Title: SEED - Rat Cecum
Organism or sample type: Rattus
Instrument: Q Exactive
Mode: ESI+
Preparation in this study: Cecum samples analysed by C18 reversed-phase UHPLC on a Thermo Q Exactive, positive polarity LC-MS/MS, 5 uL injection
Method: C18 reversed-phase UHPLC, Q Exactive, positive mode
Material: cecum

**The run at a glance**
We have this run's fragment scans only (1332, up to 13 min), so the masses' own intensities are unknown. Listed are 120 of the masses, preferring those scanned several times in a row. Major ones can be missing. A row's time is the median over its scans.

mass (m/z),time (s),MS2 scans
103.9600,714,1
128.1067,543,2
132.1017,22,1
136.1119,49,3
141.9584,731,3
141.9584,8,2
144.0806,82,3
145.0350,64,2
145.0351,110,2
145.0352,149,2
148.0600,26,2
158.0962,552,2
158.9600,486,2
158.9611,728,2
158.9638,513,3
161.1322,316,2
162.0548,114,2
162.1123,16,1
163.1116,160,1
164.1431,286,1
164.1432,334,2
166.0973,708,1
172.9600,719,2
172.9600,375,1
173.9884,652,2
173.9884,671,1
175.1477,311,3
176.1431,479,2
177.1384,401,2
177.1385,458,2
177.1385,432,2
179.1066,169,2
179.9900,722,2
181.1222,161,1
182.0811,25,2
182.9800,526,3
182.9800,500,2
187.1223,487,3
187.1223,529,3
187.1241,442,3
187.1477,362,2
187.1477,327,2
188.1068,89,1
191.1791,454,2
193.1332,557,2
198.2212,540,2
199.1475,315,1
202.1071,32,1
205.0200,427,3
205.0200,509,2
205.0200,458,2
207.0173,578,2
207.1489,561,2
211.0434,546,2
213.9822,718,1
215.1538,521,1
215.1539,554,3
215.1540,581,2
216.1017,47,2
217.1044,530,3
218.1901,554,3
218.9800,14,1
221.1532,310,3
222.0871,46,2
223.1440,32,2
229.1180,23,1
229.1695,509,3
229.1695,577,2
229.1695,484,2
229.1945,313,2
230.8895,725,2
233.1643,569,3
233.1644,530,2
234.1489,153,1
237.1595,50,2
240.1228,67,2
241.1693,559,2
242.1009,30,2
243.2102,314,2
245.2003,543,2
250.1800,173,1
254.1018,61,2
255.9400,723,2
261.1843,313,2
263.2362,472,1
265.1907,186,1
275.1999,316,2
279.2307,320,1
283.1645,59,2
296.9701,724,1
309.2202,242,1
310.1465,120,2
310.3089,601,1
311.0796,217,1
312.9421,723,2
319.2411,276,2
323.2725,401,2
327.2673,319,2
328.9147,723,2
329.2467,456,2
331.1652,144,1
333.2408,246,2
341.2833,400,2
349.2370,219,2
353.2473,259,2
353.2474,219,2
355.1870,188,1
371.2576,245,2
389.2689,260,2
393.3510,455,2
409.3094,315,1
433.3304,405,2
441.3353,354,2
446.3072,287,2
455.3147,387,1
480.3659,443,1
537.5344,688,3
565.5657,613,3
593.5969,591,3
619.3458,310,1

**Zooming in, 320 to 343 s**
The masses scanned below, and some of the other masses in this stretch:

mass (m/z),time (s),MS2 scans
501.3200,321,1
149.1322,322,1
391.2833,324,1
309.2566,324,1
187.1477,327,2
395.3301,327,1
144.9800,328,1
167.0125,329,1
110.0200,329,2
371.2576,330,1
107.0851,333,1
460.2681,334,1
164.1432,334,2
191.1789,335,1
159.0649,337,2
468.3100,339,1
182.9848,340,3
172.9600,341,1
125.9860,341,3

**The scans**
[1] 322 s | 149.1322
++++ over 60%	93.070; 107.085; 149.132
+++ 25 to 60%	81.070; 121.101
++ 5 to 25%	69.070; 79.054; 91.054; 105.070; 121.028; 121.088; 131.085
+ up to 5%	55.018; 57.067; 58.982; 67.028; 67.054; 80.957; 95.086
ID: Composition C11H17+; not identified further.
Annotated peaks:
149.132 precursor
121.101 C9H13+
107.085 C8H11+
105.070 C8H9+
95.086 C7H11+
93.070 C7H9+
91.054 C7H7+
81.070 C6H9+
79.054 C6H7+
69.070 C5H9+
67.054 C5H7+

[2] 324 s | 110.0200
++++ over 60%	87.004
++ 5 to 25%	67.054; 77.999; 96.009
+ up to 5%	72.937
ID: Likely inorganic or metal-containing ion. This scan alone may not settle the call.

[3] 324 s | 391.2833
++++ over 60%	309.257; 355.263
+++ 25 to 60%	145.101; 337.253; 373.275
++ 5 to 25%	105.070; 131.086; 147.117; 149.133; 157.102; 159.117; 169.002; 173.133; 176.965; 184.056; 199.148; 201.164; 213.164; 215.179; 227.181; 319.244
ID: [M+H]+ of C24H38O4. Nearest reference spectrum 12-Ketolithocholic acid, CC(CCC(=O)O)C1CCC2C3CCC4CC(O)CCC4(C)C3CC(=O)C12C; the fit is partial, so an isomer is as likely.
Annotated peaks:
355.263 C24H35O2+
337.253 C24H33O+
309.257 C23H33+
215.179 C16H23+
213.164 C16H21+
201.164 C15H21+
199.148 C15H19+
173.133 C13H17+
159.117 C12H15+
157.102 C12H13+
149.133 C11H17+
147.117 C11H15+
145.101 C11H13+
131.086 C10H11+
105.070 C8H9+

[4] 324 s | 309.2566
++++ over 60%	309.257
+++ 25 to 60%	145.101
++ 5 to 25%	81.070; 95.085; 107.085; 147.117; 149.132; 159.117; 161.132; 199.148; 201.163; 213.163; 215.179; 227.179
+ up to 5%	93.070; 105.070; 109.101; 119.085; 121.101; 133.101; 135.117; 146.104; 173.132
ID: Composition C23H33+; not identified further. Possibly formed in the source.
Annotated peaks:
309.257 precursor
227.179 C17H23+
215.179 C16H23+
213.163 C16H21+
201.163 C15H21+
199.148 C15H19+
173.132 C13H17+
161.132 C12H17+
159.117 C12H15+
149.132 C11H17+
147.117 C11H15+
145.101 C11H13+
135.117 C10H15+
133.101 C10H13+
121.101 C9H13+
119.085 C9H11+
109.101 C8H13+
107.085 C8H11+
105.070 C8H9+
95.085 C7H11+
93.070 C7H9+
81.070 C6H9+

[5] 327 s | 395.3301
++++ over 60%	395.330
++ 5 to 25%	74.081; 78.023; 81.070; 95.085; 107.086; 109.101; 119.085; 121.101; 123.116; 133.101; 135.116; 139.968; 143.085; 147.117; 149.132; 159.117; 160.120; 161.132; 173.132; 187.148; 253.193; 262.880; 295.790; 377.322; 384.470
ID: Composition C28H43O+; not identified further. Class: Steroids and steroid derivatives.
Ranked candidates:
ergosta-5,7,22,24(28)-tetraen-3beta-ol, C=C(C=CC(C)C1CCC2C3=CC=C4CC(O)CCC4(C)C3CCC21C)C(C)C as [M+H]+ (7%)
CC(C=CC(C)C(C)(C)O)C1CCC2C(=CC(CO)C34CC(O)CC3C4)CCCC21C as [M+H-2H2O]+ (4%)
25-hydroxyvitamin D2, C=C1CCC(O)CC1=CC=C1CCCC2(C)C1CCC2C(C)C=CC(C)C(C)(C)O as [M+H-H2O]+ (3%)
not listed (86%)
Annotated peaks:
395.330 precursor
187.148 C14H19+
173.132 C13H17+
161.132 C12H17+
159.117 C12H15+
149.132 C11H17+
147.117 C11H15+
143.085 C11H11+
135.116 C10H15+
133.101 C10H13+
123.116 C9H15+
121.101 C9H13+
119.085 C9H11+
109.101 C8H13+
107.086 C8H11+
95.085 C7H11+
81.070 C6H9+

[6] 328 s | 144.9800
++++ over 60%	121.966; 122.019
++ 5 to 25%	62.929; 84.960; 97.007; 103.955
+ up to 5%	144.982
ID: Likely inorganic or metal-containing ion.

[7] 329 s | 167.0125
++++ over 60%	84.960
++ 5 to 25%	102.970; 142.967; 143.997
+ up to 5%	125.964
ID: Likely inorganic or metal-containing ion.

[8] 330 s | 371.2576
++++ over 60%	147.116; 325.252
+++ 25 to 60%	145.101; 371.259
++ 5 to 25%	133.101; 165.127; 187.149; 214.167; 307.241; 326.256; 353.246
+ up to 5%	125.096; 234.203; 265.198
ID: Composition C24H35O3+; not identified further.
Annotated peaks:
371.259 precursor
353.246 C24H33O2+
325.252 C23H33O+
307.241 C23H31+
187.149 C14H19+
165.127 C11H17O+
147.116 C11H15+
145.101 C11H13+
133.101 C10H13+
125.096 C8H13O+

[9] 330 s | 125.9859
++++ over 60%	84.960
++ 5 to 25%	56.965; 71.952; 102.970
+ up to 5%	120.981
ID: Probably not a sample metabolite as such: calcium adduct ion, CaC3H4NO2+.

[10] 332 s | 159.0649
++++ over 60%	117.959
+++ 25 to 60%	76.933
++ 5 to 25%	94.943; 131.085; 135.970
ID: Likely inorganic or metal-containing ion.

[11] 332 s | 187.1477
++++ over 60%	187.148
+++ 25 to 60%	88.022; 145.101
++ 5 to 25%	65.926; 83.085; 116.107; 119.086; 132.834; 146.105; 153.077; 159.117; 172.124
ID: Composition C14H19+; not identified further.
Annotated peaks:
187.148 precursor
172.124 C13H16+•
159.117 C12H15+
145.101 C11H13+
119.086 C9H11+
83.085 C6H11+

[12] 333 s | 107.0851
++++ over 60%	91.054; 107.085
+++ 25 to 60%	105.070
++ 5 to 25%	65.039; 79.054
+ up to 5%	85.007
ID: Composition C8H11+; not identified further.
Annotated peaks:
107.085 precursor
91.054 C7H7+
79.054 C6H7+
65.039 C5H5+

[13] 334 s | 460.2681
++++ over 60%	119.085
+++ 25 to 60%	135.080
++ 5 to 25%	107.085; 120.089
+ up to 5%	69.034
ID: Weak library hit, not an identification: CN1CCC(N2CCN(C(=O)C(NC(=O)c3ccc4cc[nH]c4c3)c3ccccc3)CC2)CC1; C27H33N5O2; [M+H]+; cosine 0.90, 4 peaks. Fragments with one fitting formula: 135.080 C9H11O+, 119.085 C9H11+, 107.085 C8H11+.

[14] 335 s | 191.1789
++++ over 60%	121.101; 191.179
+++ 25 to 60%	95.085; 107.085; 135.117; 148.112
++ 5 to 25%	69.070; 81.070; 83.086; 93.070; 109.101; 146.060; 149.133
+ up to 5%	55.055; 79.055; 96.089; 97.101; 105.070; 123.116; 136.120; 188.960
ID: Composition C14H23+; not identified further.
Annotated peaks:
191.179 precursor
149.133 C11H17+
135.117 C10H15+
123.116 C9H15+
121.101 C9H13+
109.101 C8H13+
107.085 C8H11+
105.070 C8H9+
97.101 C7H13+
95.085 C7H11+
93.070 C7H9+
83.086 C6H11+
81.070 C6H9+
79.055 C6H7+
69.070 C5H9+
55.055 C4H7+

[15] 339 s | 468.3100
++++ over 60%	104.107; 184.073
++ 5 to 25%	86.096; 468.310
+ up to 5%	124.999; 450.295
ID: LPC 14:0, C22H46NO7P, [M+H]+; lysophosphatidylcholine by its class-specific fragments. The spectrum gives chain length, not branching or attachment site.
Annotated peaks:
468.310 precursor
184.073 C5H15NO4P+
124.999 C2H6O4P+
104.107 C5H14NO+
86.096 C5H12N+

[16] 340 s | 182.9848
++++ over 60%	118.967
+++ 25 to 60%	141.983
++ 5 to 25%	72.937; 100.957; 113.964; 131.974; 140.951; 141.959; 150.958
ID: Likely inorganic or metal-containing ion.

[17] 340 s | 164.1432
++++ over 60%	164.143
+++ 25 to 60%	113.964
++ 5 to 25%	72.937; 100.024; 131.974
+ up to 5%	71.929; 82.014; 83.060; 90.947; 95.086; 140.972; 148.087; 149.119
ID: Likely inorganic or metal-containing ion. This scan alone may not settle the call.

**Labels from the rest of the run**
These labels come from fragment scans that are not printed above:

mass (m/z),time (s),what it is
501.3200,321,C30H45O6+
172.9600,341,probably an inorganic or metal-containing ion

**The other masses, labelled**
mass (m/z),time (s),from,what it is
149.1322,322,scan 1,C11H17+
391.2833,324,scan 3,"tentatively 12-Ketolithocholic acid or an isomer, C24H38O4 [M+H]+"
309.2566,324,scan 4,probably C23H33+
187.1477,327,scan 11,C14H19+
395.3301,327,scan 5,C28H43O+
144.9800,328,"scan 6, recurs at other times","probably an inorganic or metal-containing ion (perhaps background, or a peak's tail)"
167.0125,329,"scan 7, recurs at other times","probably an inorganic or metal-containing ion (perhaps background, or a peak's tail)"
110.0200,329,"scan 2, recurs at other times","probably an inorganic or metal-containing ion (perhaps background, or a peak's tail)"
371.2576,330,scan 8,C24H35O3+
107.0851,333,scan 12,C8H11+
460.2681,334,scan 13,unlabelled
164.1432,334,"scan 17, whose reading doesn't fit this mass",unlabelled
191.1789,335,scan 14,C14H23+
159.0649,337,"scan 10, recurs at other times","probably an inorganic or metal-containing ion (perhaps background, or a peak's tail)"
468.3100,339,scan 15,"LPC 14:0, C22H46NO7P [M+H]+"
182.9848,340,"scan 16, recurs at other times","probably an inorganic or metal-containing ion (perhaps background, or a peak's tail)"
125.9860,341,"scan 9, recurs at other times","probably a calcium adduct ion (perhaps background, or a peak's tail)"